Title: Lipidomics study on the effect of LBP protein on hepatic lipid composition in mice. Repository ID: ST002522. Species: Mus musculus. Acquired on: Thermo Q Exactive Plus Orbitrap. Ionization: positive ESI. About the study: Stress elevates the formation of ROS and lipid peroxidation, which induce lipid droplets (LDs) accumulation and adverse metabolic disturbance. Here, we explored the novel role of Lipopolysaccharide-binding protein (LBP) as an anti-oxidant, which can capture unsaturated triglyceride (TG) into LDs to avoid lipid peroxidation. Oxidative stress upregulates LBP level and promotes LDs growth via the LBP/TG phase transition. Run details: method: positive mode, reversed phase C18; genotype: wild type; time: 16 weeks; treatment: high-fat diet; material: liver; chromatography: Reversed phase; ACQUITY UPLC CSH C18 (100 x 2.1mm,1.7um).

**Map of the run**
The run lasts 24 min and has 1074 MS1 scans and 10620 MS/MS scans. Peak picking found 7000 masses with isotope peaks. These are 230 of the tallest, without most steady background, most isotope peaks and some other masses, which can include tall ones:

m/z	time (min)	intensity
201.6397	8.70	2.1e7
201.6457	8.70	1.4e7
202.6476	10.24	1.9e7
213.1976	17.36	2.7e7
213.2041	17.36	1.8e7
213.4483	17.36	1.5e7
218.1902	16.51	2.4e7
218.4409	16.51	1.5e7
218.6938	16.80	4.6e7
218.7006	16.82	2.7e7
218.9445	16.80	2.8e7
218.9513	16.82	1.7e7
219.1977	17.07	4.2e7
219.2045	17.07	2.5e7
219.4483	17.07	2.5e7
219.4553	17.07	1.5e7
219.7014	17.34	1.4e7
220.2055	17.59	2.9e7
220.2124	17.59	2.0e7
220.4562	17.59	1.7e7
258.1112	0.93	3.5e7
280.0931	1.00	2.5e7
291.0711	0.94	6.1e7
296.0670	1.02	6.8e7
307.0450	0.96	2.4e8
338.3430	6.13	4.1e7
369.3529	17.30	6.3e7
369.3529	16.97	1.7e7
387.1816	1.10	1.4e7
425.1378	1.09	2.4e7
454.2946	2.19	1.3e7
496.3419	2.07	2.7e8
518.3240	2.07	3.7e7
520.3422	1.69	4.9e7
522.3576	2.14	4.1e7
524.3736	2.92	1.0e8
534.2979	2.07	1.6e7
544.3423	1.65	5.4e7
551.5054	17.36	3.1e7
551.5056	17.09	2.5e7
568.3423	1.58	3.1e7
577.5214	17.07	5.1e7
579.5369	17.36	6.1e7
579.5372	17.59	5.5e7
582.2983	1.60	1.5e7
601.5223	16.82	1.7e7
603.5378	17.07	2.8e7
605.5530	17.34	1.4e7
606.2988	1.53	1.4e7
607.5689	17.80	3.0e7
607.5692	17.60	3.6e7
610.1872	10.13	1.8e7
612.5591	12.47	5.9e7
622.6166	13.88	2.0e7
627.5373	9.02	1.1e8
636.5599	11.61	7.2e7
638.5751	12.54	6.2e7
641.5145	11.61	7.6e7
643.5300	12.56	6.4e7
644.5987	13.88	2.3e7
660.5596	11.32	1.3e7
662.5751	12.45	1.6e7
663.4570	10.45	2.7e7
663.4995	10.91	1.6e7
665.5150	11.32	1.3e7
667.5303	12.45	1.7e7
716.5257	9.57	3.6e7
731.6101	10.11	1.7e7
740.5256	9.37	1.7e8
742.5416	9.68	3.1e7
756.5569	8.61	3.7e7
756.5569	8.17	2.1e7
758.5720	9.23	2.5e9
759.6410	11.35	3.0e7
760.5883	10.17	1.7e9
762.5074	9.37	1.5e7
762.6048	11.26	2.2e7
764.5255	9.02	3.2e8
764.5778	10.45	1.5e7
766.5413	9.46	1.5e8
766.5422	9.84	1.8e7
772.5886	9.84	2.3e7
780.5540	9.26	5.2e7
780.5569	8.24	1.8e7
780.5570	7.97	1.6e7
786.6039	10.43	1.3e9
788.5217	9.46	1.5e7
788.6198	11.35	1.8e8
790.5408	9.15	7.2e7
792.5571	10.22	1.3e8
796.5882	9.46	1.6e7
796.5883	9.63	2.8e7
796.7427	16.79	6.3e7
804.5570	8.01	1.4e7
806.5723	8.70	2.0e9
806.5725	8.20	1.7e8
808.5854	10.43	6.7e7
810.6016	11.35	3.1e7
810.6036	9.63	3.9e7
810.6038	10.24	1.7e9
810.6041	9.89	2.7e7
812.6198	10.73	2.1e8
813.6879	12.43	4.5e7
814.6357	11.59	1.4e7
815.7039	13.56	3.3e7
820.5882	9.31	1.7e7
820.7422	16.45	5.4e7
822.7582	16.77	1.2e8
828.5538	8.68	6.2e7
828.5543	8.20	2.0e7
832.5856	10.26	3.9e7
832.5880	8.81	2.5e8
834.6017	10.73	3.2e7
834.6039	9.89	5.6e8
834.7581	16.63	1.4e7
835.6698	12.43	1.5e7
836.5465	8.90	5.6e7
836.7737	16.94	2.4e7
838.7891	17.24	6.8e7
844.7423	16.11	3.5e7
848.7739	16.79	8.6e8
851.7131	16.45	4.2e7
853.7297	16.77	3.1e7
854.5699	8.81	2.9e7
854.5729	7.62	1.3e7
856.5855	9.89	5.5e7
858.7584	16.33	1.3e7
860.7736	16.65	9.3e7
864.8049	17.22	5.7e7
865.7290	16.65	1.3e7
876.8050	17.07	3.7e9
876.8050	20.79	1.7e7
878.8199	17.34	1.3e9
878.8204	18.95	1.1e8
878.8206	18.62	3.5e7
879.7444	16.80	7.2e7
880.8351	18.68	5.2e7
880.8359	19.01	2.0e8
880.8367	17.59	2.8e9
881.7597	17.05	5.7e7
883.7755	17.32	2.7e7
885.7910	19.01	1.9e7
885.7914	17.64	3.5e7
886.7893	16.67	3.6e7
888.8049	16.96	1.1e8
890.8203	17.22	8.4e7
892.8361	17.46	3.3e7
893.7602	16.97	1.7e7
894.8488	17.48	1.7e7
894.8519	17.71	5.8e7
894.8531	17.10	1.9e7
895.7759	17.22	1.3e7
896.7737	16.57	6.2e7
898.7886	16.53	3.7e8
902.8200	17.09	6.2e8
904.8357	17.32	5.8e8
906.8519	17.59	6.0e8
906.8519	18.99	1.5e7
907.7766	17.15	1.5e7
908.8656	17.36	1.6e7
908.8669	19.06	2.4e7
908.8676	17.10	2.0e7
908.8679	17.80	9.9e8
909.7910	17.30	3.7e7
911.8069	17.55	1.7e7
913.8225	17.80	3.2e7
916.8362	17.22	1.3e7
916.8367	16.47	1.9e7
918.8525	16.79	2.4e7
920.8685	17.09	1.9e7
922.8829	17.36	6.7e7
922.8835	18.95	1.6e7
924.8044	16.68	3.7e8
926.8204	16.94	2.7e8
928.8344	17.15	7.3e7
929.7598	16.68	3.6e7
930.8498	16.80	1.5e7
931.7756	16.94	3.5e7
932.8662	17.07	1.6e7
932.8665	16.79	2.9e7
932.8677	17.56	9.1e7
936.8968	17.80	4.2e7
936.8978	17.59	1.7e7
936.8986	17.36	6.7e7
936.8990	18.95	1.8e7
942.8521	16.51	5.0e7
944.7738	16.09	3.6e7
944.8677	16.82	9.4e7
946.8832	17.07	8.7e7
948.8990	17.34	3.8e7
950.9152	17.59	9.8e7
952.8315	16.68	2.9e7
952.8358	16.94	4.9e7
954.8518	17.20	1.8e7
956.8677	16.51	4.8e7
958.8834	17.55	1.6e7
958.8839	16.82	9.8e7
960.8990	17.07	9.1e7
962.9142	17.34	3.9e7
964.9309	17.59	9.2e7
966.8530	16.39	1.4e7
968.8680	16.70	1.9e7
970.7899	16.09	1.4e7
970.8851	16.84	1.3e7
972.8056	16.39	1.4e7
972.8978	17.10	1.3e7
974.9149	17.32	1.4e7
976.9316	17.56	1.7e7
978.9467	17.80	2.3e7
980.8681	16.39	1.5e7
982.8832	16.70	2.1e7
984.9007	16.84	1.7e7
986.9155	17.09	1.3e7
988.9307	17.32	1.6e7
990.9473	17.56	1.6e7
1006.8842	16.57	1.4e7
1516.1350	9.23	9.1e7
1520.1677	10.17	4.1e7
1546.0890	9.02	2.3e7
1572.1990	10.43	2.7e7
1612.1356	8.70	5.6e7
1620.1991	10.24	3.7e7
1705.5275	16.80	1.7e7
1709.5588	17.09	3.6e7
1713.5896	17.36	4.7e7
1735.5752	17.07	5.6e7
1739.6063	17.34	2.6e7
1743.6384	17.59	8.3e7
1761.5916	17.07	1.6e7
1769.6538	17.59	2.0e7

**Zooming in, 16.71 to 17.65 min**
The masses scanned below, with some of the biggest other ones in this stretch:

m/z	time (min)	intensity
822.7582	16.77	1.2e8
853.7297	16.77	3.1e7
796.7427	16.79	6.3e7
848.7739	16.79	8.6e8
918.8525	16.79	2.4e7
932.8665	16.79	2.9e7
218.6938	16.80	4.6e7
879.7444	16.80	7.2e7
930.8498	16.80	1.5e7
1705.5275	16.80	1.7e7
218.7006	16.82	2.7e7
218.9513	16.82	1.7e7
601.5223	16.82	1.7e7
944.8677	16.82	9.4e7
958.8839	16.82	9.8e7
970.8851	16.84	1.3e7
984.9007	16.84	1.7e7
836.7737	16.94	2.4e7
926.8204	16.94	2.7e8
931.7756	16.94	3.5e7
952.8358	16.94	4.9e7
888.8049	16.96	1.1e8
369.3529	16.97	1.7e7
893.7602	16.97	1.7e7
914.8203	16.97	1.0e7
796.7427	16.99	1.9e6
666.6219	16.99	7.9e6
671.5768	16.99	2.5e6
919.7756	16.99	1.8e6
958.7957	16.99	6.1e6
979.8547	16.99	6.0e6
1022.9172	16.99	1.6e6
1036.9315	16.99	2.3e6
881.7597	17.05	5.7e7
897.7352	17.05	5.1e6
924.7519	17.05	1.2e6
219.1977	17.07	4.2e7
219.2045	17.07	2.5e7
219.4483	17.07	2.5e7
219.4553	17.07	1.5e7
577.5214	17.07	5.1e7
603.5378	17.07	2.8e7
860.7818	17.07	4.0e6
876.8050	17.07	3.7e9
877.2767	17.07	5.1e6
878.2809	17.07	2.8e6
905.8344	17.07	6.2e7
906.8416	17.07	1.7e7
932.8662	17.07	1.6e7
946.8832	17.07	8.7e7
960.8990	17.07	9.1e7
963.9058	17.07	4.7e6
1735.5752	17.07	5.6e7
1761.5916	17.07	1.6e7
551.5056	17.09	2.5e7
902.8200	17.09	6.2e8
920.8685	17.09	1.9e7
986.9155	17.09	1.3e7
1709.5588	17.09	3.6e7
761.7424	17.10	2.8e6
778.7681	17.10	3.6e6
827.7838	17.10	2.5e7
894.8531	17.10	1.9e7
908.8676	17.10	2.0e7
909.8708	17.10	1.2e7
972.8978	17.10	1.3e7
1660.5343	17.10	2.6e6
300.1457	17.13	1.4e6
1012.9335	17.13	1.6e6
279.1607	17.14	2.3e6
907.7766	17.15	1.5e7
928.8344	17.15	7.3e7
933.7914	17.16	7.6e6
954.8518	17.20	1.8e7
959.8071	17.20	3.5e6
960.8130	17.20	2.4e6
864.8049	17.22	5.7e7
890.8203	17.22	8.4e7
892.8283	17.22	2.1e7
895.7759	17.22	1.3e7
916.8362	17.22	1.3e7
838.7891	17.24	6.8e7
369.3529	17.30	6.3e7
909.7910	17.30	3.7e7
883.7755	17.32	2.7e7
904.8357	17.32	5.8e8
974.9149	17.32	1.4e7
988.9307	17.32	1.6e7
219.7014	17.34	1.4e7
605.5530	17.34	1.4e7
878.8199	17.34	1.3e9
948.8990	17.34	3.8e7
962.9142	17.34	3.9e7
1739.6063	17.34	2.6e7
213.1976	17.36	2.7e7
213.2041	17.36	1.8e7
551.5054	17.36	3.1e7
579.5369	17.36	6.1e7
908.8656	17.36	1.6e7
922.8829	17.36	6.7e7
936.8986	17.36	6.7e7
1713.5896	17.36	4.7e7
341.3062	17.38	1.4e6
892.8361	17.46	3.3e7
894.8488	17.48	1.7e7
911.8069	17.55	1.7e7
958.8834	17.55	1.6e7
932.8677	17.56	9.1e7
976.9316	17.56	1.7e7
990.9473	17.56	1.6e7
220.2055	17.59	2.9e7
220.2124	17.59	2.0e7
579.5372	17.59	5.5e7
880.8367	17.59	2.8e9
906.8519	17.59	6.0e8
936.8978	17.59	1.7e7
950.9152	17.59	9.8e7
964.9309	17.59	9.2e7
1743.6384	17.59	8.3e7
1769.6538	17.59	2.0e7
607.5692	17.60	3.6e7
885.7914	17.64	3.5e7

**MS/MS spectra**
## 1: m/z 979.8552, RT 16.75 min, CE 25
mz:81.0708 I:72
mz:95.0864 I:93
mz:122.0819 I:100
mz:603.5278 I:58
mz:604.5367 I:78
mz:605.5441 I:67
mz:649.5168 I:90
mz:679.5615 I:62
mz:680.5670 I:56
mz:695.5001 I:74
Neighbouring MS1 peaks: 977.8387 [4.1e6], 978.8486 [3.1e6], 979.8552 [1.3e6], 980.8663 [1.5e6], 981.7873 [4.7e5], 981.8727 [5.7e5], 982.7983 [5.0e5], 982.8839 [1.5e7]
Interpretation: The ion is C63H112NO6+. Estimated probability 0.98. Class: Glycerolipids. What was isolated is the M+1 isotope of that ion.

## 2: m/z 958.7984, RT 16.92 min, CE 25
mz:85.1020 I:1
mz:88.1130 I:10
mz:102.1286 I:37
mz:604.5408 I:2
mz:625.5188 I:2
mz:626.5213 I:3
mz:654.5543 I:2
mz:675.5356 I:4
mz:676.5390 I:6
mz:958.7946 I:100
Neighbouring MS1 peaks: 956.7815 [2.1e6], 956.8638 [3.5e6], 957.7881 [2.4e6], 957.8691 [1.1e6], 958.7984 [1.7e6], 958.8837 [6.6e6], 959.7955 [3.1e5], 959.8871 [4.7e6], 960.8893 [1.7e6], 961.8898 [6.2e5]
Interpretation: The ion is C61H106NaO6+. What was isolated is the M+1 isotope of that ion. The spectrum may be mixed.

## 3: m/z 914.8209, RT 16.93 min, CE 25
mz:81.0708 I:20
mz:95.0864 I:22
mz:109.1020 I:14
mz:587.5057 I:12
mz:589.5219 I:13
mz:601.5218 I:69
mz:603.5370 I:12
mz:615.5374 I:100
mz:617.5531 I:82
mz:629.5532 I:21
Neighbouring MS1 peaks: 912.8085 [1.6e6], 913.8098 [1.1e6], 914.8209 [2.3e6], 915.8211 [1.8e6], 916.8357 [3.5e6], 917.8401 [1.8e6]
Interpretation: Lipid: TG 55:4 (C58H104O6, [M+NH4]+).
Fragment ions: 81.0708 C6H9+ | 95.0864 C7H11+ | 109.1020 C8H13+ | 589.5219 C38H69O4+ | 601.5218 C39H69O4+

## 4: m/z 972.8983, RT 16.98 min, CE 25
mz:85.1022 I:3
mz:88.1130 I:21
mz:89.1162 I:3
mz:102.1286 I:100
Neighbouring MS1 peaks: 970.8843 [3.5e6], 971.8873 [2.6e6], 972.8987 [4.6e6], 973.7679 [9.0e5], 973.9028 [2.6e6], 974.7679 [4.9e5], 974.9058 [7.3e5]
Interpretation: Tentative composition C62H118NO6+. Estimated probability 0.83. Class: Glycerolipids.

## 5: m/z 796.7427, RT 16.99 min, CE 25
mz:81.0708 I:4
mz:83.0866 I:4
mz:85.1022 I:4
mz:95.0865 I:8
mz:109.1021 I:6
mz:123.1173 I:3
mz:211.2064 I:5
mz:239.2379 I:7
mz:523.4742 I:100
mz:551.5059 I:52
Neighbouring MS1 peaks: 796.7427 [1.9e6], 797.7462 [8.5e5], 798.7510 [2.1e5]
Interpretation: [M+NH4]+ of TG 46:0, C49H94O6 (rule-based lipid annotation).
Fragment ions: 81.0708 C6H9+ | 85.1022 C6H13+ | 95.0865 C7H11+ | 109.1021 C8H13+

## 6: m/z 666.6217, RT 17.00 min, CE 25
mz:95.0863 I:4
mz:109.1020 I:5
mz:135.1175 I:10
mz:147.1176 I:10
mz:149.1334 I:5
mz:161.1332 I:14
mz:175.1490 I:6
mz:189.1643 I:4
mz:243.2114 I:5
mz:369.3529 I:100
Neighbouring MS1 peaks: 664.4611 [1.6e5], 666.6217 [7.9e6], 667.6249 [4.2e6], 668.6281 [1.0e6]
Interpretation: Lipid: CE 18:2 (C45H76O2, [M+NH4]+).
Fragment ions: 95.0863 C7H11+ | 109.1020 C8H13+ | 135.1175 C10H15+ | 147.1176 C11H15+ | 149.1334 C11H17+ | 161.1332 C12H17+ | 175.1490 C13H19+

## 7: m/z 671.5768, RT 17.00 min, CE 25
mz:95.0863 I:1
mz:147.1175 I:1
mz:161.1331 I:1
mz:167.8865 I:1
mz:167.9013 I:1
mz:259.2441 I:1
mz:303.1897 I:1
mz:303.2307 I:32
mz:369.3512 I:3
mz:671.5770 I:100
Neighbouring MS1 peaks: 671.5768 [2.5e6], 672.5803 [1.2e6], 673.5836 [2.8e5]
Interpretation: Elutes with scan 6, and together they fit one molecule, C45H76O2, as [M+NH4]+ there and [M+Na]+ here. Tentatively the lipid CE 18:2 (C45H76O2, [M+Na]+).

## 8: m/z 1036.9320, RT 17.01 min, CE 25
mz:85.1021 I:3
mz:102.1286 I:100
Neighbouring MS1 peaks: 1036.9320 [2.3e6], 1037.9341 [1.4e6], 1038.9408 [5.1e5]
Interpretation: Tentative composition C67H122NO6+. This scan alone may not settle the call. Estimated probability 0.80.

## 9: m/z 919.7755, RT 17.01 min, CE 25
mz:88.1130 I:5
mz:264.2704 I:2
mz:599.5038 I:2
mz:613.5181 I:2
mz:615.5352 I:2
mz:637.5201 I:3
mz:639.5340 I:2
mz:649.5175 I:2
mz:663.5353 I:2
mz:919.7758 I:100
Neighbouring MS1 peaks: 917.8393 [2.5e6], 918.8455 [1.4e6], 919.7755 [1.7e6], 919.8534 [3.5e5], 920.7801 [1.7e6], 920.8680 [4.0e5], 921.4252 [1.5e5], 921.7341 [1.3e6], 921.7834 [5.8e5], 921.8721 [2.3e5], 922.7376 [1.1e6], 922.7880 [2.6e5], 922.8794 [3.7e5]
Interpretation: Appears at about the same time as scan 3, and together they fit one molecule, C58H104O6, as [M+NH4]+ there and [M+Na]+ here. The ion is then C58H104NaO6+.
Fragment ions: 599.5038 C37H68NaO4+ | 615.5352 C38H72NaO4+ | 637.5201 C40H70NaO4+ | 663.5353 C42H72NaO4+ | 919.7758 C58H104NaO6+ (precursor)

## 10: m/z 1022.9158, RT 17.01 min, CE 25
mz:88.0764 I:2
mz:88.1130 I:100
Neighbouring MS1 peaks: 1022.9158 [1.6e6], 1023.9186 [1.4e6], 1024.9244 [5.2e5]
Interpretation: Tentative composition C66H120NO6+. This scan alone may not settle the call. Estimated probability 0.76.

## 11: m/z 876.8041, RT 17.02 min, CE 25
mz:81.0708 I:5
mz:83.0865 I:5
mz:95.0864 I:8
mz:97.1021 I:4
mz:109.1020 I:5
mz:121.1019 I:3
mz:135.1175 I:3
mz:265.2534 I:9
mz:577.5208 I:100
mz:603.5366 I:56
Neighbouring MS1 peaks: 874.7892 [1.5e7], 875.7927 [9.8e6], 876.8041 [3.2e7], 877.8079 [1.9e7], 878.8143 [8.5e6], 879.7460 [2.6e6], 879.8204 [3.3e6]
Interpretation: [M+NH4]+ of TG 52:2, C55H102O6 (rule-based lipid annotation).
Fragment ions: 81.0708 C6H9+ | 83.0865 C6H11+ | 95.0864 C7H11+ | 97.1021 C7H13+ | 109.1020 C8H13+

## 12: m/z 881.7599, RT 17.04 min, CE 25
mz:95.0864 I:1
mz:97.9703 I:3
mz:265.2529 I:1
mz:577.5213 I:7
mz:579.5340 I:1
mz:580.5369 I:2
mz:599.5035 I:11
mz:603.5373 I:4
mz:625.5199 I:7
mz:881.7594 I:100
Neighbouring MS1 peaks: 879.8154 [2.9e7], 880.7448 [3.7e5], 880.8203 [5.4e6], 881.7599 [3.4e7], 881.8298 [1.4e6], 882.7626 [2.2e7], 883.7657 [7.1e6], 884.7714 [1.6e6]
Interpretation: Comes out with scan 11, and together they fit one molecule, C55H102O6, as [M+NH4]+ there and [M+Na]+ here. The ion is then C55H102NaO6+.
Fragment ions: 95.0864 C7H11+ | 265.2529 C16H34NaO+ | 577.5213 C35H70NaO4+ | 603.5373 C37H72NaO4+ | 625.5199 C39H70NaO4+ | 881.7594 C55H102NaO6+ (precursor)

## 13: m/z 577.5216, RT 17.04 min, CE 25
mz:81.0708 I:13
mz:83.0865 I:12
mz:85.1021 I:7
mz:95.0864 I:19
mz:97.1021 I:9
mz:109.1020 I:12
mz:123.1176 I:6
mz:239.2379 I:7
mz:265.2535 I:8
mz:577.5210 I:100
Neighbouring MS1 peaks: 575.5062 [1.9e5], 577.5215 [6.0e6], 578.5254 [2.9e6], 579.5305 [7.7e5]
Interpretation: The ion is C37H69O4+. Estimated probability 1.00. Class: Glycerolipids.
Fragment ions: 81.0708 C6H9+ | 83.0865 C6H11+ | 85.1021 C6H13+ | 95.0864 C7H11+ | 97.1021 C7H13+ | 109.1020 C8H13+ | 123.1176 C9H15+ | 577.5210 C37H69O4+ (precursor)

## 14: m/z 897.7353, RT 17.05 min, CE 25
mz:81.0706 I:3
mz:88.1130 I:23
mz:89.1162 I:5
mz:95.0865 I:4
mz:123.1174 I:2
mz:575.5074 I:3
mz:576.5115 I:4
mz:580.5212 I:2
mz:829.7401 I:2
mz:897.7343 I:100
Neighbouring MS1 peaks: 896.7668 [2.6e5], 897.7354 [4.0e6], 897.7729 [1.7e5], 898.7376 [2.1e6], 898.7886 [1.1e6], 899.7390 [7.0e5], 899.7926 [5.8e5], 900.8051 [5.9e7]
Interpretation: Elutes with scan 11, and together they fit one molecule, C55H102O6, as [M+NH4]+ there and [M+K]+ here. So this ion is probably C55H102KO6+.

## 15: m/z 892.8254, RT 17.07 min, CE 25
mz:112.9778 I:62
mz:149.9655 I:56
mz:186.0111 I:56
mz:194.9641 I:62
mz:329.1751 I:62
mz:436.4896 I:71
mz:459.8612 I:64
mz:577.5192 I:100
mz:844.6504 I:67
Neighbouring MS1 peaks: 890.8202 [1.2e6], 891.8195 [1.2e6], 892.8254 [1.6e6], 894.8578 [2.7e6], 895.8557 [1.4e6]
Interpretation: The ion is C56H108NO6+. What was isolated is the M+2 isotope of that ion.

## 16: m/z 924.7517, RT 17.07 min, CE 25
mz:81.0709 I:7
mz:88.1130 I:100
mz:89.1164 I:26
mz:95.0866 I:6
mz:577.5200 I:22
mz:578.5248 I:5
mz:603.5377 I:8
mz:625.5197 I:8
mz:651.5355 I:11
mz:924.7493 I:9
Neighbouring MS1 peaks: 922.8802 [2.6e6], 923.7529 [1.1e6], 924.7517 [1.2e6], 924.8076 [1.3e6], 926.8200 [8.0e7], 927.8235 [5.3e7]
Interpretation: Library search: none. Formula: undetermined. By mass alone: 95.0866 C7H11+, 88.1130 C5H14N+, 81.0709 C6H9+. The spectrum may be mixed.

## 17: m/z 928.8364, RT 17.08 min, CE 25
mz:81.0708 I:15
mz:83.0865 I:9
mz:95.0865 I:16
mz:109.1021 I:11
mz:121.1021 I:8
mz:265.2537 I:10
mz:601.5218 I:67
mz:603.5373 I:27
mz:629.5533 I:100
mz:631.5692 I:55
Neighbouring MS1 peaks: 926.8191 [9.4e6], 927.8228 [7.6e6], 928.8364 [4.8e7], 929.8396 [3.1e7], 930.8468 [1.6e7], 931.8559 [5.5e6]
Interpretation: [M+NH4]+ of TG 56:4, C59H106O6 (rule-based lipid annotation).
Fragment ions: 81.0708 C6H9+ | 83.0865 C6H11+ | 95.0865 C7H11+ | 109.1021 C8H13+ | 121.1021 C9H13+ | 601.5218 C39H69O4+ | 629.5533 C41H73O4+ | 631.5692 C41H75O4+

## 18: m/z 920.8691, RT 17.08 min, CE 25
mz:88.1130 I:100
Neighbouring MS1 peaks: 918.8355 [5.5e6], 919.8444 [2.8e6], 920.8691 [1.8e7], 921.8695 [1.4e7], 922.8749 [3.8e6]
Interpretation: Tentative composition C58H114NO6+. This scan alone may not settle the call. Estimated probability 0.78.

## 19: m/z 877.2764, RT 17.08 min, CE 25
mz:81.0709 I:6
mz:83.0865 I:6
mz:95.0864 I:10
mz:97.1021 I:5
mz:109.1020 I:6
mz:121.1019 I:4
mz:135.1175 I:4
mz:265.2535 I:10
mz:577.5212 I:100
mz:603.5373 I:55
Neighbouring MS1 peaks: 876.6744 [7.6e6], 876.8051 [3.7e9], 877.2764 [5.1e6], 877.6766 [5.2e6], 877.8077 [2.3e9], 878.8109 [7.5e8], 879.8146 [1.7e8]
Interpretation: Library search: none. Formula: undetermined. By mass alone: 109.1020 C8H13+, 97.1021 C7H13+, 95.0864 C7H11+, 83.0865 C6H11+, 81.0709 C6H9+. The spectrum may be mixed.

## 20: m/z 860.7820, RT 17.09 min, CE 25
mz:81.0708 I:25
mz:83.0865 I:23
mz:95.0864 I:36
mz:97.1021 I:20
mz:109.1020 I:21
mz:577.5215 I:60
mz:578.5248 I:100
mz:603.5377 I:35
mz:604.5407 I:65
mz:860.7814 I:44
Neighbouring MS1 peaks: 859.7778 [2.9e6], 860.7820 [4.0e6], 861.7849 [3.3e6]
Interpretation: The ion is C55H103O6+. What was isolated is the M+1 isotope of that ion.

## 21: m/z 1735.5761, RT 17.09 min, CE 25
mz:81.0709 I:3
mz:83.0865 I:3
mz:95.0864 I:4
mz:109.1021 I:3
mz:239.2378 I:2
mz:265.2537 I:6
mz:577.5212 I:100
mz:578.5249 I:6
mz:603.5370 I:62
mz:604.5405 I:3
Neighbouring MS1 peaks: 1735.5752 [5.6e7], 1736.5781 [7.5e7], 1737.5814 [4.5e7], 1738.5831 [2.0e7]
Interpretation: Appears at about the same time as scan 11, and together they fit one molecule, C55H102O6, as [M+NH4]+ there and [2M+NH4]+ here. That would make the ion C110H208NO12+.

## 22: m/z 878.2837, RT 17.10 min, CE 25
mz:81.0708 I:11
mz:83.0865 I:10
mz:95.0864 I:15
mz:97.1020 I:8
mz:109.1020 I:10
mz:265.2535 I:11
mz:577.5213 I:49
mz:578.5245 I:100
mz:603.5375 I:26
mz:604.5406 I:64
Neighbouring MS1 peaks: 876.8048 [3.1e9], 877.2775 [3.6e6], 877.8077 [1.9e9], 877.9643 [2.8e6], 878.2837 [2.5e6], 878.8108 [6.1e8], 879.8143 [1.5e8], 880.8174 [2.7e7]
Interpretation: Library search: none. Formula: undetermined. By mass alone: 109.1020 C8H13+, 97.1020 C7H13+, 95.0864 C7H11+, 83.0865 C6H11+, 81.0708 C6H9+. The spectrum may be mixed.

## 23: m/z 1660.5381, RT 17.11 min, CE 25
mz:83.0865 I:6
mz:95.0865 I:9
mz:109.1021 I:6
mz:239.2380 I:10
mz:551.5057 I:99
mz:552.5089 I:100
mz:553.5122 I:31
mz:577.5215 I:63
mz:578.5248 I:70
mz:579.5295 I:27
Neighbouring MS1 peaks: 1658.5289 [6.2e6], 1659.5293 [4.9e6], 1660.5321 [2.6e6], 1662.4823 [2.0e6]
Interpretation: The ion is C106H204NaO10+. This ion alone may not settle the call. Some main peaks are unassigned, so the spectrum may be mixed.

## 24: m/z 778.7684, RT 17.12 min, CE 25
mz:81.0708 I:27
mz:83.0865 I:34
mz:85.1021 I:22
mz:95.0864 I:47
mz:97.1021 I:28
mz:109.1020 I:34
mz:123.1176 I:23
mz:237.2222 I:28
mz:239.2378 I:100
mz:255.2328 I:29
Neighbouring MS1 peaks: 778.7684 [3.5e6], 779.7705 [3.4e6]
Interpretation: Likely formula C50H96O4 ([M+NH4]+, ion C50H100NO4+). Estimated probability 0.79.
Fragment ions: 81.0708 C6H9+ | 83.0865 C6H11+ | 85.1021 C6H13+ | 95.0864 C7H11+ | 97.1021 C7H13+ | 109.1020 C8H13+ | 123.1176 C9H15+

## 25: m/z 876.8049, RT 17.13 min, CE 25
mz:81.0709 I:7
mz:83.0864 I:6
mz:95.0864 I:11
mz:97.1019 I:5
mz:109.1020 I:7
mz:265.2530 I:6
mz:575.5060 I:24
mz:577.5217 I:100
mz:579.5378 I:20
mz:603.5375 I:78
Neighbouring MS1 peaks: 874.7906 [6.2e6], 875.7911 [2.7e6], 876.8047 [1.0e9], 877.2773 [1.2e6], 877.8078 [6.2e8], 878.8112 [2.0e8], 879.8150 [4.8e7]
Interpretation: Level 3: TG 52:2 | C55H102O6 | [M+NH4]+.
Fragment ions: 81.0709 C6H9+ | 83.0864 C6H11+ | 95.0864 C7H11+ | 97.1019 C7H13+ | 109.1020 C8H13+ | 575.5060 C37H67O4+ | 577.5217 C37H69O4+ | 579.5378 C37H71O4+ | 603.5375 C39H71O4+

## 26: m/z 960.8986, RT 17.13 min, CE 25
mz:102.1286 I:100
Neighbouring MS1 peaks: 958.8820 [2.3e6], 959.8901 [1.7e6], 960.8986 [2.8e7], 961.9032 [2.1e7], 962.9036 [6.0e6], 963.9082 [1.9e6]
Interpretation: Tentative composition C61H118NO6+. Estimated probability 0.59.

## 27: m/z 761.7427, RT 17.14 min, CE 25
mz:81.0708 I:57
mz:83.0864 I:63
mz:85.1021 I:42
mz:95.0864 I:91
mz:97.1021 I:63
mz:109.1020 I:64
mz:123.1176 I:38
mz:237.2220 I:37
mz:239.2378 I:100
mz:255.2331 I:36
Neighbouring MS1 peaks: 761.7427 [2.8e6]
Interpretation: Appears at about the same time as scan 24, and the two masses fit one molecule, C50H96O4, as [M+NH4]+ there and [M+H]+ here. That would make the ion C50H97O4+.
Fragment ions: 81.0708 C6H9+ | 83.0864 C6H11+ | 85.1021 C6H13+ | 95.0864 C7H11+ | 97.1021 C7H13+ | 109.1020 C8H13+ | 123.1176 C9H15+ | 255.2331 C16H31O2+

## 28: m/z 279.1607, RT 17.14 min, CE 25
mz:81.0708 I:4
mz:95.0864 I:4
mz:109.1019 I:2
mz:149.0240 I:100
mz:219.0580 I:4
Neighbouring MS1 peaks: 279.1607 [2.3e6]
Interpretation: Likely formula C16H22O4 ([M+H]+, ion C16H23O4+). Estimated probability 0.98. Class: Benzene and substituted derivatives.
Fragment ions: 95.0864 C7H11+ | 149.0240 C8H5O3+

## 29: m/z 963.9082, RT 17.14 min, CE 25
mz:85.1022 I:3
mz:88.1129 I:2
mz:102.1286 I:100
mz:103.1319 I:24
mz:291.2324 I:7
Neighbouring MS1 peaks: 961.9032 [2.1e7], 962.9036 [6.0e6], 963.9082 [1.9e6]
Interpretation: Tentative composition C60H119N2O6+. This ion alone may not settle the call. Estimated probability 0.57.
Fragment ions: 102.1286 C6H16N+

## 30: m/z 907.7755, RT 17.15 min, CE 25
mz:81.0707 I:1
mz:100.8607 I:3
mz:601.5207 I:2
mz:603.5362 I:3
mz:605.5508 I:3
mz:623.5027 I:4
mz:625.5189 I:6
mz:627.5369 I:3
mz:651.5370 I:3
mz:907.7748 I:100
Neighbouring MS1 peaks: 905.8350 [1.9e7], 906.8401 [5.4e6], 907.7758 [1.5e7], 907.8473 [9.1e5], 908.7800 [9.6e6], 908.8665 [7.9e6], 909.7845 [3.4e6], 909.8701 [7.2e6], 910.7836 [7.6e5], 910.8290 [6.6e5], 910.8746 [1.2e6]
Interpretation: The ion is C57H104NaO6+. Estimated probability 0.99. Class: Glycerolipids.
Fragment ions: 81.0707 C6H9+ | 601.5207 C37H70NaO4+ | 603.5362 C37H72NaO4+ | 605.5508 C37H74NaO4+ | 627.5369 C39H72NaO4+ | 651.5370 C41H72NaO4+ | 907.7748 C57H104NaO6+ (precursor)

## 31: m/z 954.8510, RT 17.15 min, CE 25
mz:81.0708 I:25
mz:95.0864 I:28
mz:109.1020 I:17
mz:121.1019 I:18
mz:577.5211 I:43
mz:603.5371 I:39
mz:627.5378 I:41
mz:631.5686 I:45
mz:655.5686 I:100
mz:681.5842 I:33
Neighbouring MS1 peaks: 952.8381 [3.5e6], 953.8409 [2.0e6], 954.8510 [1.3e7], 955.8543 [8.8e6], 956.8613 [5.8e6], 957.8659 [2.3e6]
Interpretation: triacylglycerol; TG 58:5; C61H108O6; [M+NH4]+.
Fragment ions: 81.0708 C6H9+ | 95.0864 C7H11+ | 109.1020 C8H13+ | 121.1019 C9H13+ | 627.5378 C41H71O4+

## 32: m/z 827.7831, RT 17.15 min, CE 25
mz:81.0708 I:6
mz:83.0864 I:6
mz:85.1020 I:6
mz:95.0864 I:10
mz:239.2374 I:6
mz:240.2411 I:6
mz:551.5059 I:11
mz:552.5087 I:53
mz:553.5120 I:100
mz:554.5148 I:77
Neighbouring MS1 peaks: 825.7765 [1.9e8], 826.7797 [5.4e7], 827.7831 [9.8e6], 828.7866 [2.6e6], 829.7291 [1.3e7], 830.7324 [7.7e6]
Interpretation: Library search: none. Formula: undetermined. By mass alone: 95.0864 C7H11+, 85.1020 C6H13+, 83.0864 C6H11+, 81.0708 C6H9+.

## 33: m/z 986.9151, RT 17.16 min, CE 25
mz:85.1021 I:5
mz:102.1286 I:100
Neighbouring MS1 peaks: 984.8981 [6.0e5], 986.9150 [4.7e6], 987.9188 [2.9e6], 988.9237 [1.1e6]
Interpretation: Tentative composition C63H120NO6+. Estimated probability 0.83. Class: Glycerolipids.
Fragment ions: 85.1021 C6H13+

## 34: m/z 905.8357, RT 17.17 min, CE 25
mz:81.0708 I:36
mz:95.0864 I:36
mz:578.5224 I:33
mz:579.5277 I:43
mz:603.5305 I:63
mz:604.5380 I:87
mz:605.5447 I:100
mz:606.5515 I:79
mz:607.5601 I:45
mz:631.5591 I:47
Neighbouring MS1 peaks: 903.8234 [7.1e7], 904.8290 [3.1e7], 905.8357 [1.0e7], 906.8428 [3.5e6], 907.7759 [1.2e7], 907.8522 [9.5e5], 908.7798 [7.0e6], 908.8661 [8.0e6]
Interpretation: The ion is C57H110NO6+. Estimated probability 0.96. Class: Glycerolipids. What was isolated is the M+1 isotope of that ion.

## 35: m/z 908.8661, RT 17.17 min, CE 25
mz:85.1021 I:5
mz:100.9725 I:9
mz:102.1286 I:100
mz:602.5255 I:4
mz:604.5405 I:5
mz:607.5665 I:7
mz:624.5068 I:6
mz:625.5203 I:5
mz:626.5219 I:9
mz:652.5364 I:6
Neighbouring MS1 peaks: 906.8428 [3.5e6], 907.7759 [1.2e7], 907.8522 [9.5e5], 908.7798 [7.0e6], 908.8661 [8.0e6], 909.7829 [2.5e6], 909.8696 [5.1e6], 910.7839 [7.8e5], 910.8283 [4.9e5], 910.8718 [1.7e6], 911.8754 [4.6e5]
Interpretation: The ion is C57H114NO6+. Estimated probability 0.98. Class: Glycerolipids. This scan alone may not settle the call.
Fragment ions: 85.1021 C6H13+

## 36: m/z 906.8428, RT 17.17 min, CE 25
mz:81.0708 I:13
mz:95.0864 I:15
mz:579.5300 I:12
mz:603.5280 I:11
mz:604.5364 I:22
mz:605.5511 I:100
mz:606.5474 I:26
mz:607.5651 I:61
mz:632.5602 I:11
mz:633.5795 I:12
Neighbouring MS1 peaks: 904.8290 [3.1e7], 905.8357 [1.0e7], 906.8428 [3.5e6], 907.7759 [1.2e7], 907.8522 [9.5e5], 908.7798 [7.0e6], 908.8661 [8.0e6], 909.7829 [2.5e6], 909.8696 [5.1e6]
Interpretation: The ion is C57H110NO6+. What was isolated is the M+2 isotope of that ion.

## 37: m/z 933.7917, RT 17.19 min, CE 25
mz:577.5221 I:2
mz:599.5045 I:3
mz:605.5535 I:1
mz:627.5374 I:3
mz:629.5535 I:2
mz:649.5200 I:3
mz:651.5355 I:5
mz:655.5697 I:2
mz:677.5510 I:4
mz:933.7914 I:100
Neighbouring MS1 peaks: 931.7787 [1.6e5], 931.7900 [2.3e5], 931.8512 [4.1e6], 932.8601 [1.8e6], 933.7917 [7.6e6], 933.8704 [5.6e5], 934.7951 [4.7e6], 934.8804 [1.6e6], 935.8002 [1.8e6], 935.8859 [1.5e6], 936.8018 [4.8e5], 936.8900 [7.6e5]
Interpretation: Elutes with scan 17, and together they fit one molecule, C59H106O6, as [M+NH4]+ there and [M+Na]+ here. The ion is then C59H106NaO6+.
Fragment ions: 599.5045 C37H68NaO4+ | 627.5374 C39H72NaO4+ | 649.5200 C41H70NaO4+ | 651.5355 C41H72NaO4+ | 933.7914 C59H106NaO6+ (precursor)

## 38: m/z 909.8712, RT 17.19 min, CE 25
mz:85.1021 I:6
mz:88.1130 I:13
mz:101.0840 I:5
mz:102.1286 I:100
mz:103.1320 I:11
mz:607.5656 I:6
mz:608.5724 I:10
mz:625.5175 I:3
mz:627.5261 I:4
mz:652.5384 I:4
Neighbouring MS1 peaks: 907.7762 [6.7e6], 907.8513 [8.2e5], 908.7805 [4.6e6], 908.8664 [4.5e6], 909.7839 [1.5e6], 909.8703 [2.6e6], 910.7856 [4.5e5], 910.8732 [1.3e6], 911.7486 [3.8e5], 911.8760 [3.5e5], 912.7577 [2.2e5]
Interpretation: Tentative composition C57H114NO6+. What was isolated is the M+1 isotope of that ion. Estimated probability 0.86.

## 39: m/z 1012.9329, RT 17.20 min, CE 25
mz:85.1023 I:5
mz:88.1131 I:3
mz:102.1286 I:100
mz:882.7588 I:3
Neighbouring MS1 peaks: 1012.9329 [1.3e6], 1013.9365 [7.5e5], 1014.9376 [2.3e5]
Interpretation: Tentative composition C65H122NO6+. Estimated probability 0.88. Class: Glycerolipids.
Fragment ions: 85.1023 C6H13+

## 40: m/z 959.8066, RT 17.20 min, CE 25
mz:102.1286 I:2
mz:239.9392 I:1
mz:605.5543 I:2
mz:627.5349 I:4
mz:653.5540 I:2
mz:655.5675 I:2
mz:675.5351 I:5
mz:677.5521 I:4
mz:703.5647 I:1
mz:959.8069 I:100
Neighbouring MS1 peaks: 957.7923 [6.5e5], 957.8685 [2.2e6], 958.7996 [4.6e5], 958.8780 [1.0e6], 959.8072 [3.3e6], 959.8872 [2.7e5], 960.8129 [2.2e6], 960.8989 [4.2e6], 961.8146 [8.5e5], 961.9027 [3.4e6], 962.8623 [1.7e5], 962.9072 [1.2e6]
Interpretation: Comes out with scan 31, and the two masses fit one molecule, C61H108O6, as [M+NH4]+ there and [M+Na]+ here. That would make the ion C61H108NaO6+.
Fragment ions: 655.5675 C41H76NaO4+ | 677.5521 C43H74NaO4+ | 959.8069 C61H108NaO6+ (precursor)

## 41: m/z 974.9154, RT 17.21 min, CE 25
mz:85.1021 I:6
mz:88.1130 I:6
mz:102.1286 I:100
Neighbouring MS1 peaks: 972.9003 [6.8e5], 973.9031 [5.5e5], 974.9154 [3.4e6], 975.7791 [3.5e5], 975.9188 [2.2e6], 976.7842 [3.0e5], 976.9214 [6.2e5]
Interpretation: Tentative composition C62H120NO6+. This scan alone may not settle the call. Estimated probability 0.84.
Fragment ions: 85.1021 C6H13+

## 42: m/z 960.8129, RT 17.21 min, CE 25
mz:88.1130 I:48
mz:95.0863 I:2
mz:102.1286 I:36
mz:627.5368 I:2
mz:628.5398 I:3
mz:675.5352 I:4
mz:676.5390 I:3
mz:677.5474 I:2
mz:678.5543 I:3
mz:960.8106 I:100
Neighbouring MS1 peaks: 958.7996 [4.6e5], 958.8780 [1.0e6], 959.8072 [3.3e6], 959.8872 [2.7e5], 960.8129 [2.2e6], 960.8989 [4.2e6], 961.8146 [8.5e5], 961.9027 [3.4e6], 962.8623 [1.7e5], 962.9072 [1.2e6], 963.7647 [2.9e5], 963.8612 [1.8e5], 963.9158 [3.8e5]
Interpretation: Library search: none. Formula: undetermined. By mass alone: 102.1286 C6H16N+, 88.1130 C5H14N+. The spectrum may be mixed.

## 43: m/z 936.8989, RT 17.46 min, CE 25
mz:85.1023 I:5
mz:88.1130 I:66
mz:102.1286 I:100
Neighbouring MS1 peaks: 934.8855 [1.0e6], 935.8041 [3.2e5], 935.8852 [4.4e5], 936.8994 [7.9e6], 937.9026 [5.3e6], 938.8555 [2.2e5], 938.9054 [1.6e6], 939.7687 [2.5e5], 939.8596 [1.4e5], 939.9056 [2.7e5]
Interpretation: The ion is C59H118NO6+. Estimated probability 0.99. Class: Glycerolipids.
Fragment ions: 85.1023 C6H13+

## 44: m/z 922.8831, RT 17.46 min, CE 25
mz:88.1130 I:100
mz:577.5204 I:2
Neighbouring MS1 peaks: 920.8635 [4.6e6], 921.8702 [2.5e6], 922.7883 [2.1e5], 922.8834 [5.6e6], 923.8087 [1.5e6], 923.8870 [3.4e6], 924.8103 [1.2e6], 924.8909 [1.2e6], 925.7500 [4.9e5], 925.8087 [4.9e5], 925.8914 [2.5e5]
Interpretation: The ion is C58H116NO6+. Estimated probability 0.99. Class: Glycerolipids.

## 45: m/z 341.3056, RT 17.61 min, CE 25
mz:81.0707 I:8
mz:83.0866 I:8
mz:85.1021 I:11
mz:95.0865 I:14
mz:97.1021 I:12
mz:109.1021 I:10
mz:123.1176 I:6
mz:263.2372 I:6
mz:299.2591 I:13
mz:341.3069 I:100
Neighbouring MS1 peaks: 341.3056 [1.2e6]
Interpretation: The ion is C21H41O3+. Possibly formed in the source. Estimated probability 0.99.
Fragment ions: 81.0707 C6H9+ | 83.0866 C6H11+ | 85.1021 C6H13+ | 95.0865 C7H11+ | 97.1021 C7H13+ | 109.1021 C8H13+ | 123.1176 C9H15+ | 341.3069 C21H41O3+ (precursor)

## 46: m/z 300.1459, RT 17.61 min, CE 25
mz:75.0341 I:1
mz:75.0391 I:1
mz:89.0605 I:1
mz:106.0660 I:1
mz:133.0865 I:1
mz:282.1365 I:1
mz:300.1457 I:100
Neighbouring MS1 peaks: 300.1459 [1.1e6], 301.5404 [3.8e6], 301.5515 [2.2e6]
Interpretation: Formula C14H21NO6 ([M+H]+), rings plus double bonds: 5. No structure assigned.
Fragment ions: 89.0605 C4H9O2+ | 106.0660 C7H8N+ | 133.0865 C6H13O3+ | 282.1365 C14H20NO5+ | 300.1457 C14H22NO6+ (precursor)

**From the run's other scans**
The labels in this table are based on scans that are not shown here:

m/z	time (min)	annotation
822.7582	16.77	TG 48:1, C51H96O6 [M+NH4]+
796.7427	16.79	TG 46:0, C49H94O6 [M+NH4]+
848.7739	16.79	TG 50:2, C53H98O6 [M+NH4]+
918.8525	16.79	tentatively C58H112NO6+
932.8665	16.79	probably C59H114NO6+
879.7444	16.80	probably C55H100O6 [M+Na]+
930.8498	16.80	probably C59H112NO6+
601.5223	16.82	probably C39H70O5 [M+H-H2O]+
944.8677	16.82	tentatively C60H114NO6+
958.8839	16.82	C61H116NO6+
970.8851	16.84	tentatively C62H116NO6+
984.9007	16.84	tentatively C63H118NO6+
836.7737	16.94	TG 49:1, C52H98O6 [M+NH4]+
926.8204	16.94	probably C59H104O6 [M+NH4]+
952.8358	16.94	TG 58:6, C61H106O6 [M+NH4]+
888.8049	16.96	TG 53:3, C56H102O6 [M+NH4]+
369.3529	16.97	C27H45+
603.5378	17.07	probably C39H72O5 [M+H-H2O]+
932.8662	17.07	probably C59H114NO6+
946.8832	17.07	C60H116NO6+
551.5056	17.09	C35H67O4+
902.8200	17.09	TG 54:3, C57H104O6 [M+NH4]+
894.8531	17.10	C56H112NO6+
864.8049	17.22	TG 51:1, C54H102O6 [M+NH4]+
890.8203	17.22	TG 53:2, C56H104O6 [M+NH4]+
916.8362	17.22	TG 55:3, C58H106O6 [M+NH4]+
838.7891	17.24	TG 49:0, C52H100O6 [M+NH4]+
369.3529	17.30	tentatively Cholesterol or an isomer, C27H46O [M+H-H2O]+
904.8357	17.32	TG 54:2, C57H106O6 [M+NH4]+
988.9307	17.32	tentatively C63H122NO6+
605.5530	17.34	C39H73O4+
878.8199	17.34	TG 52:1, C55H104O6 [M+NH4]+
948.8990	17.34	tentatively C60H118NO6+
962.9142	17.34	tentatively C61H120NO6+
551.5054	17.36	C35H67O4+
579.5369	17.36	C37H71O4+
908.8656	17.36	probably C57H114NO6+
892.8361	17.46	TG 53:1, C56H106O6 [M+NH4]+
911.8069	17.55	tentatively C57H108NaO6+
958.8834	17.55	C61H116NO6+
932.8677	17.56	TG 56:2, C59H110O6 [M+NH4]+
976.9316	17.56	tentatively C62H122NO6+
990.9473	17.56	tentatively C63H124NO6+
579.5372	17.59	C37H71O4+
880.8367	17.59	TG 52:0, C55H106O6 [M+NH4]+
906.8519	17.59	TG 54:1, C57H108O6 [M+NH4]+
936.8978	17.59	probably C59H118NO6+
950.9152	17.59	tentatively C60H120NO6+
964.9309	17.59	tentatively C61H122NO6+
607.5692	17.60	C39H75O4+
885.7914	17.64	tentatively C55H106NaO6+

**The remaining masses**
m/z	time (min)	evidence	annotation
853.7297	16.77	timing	probably [M+Na]+ of the molecule that gives 848.7739 (TG 50:2)
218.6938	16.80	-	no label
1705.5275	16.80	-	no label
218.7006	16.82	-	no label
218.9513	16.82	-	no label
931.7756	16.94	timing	probably [M+Na]+ of the molecule that gives 926.8204 (C59H104O6)
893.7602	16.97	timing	probably [M+Na]+ of the molecule that gives 888.8049 (TG 53:3)
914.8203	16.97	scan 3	TG 55:4, C58H104O6 [M+NH4]+
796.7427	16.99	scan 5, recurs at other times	TG 46:0, C49H94O6 [M+NH4]+ (perhaps background, or a peak's tail)
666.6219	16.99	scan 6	CE 18:2, C45H76O2 [M+NH4]+
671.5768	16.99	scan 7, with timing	probably [M+Na]+ of the molecule that gives 666.6219 (CE 18:2)
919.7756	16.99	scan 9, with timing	probably [M+Na]+ of the molecule that gives 914.8203 (TG 55:4)
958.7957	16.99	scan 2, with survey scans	probably an isotope peak of 957.7914
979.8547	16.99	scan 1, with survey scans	probably an isotope peak of 978.8515
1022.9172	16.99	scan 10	tentatively C66H120NO6+
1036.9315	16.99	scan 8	tentatively C67H122NO6+
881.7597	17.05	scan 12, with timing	probably [M+Na]+ of the molecule that gives 876.8050 (TG 52:2)
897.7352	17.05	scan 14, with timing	probably [M+K]+ of the molecule that gives 876.8050 (TG 52:2)
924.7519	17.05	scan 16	no label
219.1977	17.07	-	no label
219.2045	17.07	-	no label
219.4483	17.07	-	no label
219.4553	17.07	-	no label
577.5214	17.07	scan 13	C37H69O4+
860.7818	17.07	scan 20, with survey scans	probably an isotope peak of 859.7774
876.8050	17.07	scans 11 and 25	TG 52:2, C55H102O6 [M+NH4]+
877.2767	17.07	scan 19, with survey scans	probably an isotope peak of 876.9352
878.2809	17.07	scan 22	no label
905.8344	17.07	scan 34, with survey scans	probably an isotope peak of 902.8200
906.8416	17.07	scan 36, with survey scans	probably an isotope peak of 902.8200
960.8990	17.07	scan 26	tentatively C61H118NO6+
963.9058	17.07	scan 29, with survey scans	probably an isotope peak of 960.8990, and not the ion that its scan alone suggests
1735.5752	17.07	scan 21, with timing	probably [2M+NH4]+ of the molecule that gives 876.8050 (TG 52:2)
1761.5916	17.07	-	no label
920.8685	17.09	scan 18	tentatively C58H114NO6+
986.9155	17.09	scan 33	tentatively C63H120NO6+
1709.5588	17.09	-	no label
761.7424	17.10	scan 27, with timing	probably [M+H]+ of the molecule that gives 778.7681 (C50H96O4)
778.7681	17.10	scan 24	probably C50H96O4 [M+NH4]+
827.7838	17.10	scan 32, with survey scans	probably an isotope peak of 824.7734
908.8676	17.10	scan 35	probably C57H114NO6+
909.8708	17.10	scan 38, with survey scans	probably an isotope peak of 908.8676
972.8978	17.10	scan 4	tentatively C62H118NO6+
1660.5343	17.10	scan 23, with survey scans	probably an isotope peak of 1657.5278, and not the ion that its scan alone suggests
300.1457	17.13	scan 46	probably C14H21NO6 [M+H]+
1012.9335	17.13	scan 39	tentatively C65H122NO6+
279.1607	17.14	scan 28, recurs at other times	probably C16H22O4 [M+H]+ (perhaps background, or a peak's tail)
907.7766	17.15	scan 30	C57H104NaO6+
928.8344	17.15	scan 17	TG 56:4, C59H106O6 [M+NH4]+
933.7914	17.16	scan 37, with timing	probably [M+Na]+ of the molecule that gives 928.8344 (TG 56:4)
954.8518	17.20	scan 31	TG 58:5, C61H108O6 [M+NH4]+
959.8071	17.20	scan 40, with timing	probably [M+Na]+ of the molecule that gives 954.8518 (TG 58:5)
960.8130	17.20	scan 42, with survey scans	probably an isotope peak of 959.8071
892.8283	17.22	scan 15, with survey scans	probably an isotope peak of 890.8203
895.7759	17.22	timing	probably [M+Na]+ of the molecule that gives 890.8203 (TG 53:2)
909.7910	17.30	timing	probably [M+Na]+ of the molecule that gives 904.8357 (TG 54:2)
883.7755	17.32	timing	probably [M+Na]+ of the molecule that gives 878.8199 (TG 52:1)
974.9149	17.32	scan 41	tentatively C62H120NO6+
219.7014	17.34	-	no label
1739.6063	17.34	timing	probably [2M+NH4]+ of the molecule that gives 878.8199 (TG 52:1)
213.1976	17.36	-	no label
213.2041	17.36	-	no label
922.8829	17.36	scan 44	C58H116NO6+
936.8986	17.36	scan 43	C59H118NO6+
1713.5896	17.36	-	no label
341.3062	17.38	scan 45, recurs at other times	C21H41O3+ (perhaps background, or a peak's tail)
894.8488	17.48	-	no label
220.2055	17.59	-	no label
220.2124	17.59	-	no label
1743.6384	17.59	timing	probably [2M+NH4]+ of the molecule that gives 880.8367 (TG 52:0)
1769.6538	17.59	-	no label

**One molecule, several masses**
- At 16.79 min, 2 masses probably come from one molecule, TG 50:2 (C53H98O6): 848.7739 [M+NH4]+ and 853.7297 [M+Na]+.
- At 16.94 min, 2 masses probably come from one molecule, C59H104O6: 926.8204 [M+NH4]+ and 931.7756 [M+Na]+.
- At 16.96 min, 2 masses probably come from one molecule, TG 53:3 (C56H102O6): 888.8049 [M+NH4]+ and 893.7602 [M+Na]+.
- At 16.97 min, 2 masses probably come from one molecule, TG 55:4 (C58H104O6): 914.8203 [M+NH4]+ and 919.7756 [M+Na]+.
- At 16.99 min, 2 masses probably come from one molecule, CE 18:2 (C45H76O2): 666.6219 [M+NH4]+ and 671.5768 [M+Na]+.
- At 17.07 min, 4 masses probably come from one molecule, TG 52:2 (C55H102O6): 876.8050 [M+NH4]+, 881.7597 [M+Na]+, 897.7352 [M+K]+ and 1735.5752 [2M+NH4]+.
- At 17.10 min, 2 masses probably come from one molecule, C50H96O4: 778.7681 [M+NH4]+ and 761.7424 [M+H]+.
- At 17.15 min, 2 masses probably come from one molecule, TG 56:4 (C59H106O6): 928.8344 [M+NH4]+ and 933.7914 [M+Na]+.
- At 17.20 min, 2 masses probably come from one molecule, TG 58:5 (C61H108O6): 954.8518 [M+NH4]+ and 959.8071 [M+Na]+.
- At 17.22 min, 2 masses probably come from one molecule, TG 53:2 (C56H104O6): 890.8203 [M+NH4]+ and 895.7759 [M+Na]+.
- At 17.32 min, 2 masses probably come from one molecule, TG 54:2 (C57H106O6): 904.8357 [M+NH4]+ and 909.7910 [M+Na]+.
- At 17.34 min, 3 masses probably come from one molecule, TG 52:1 (C55H104O6): 878.8199 [M+NH4]+, 883.7755 [M+Na]+ and 1739.6063 [2M+NH4]+.
- At 17.59 min, 2 masses probably come from one molecule, TG 52:0 (C55H106O6): 880.8367 [M+NH4]+ and 1743.6384 [2M+NH4]+.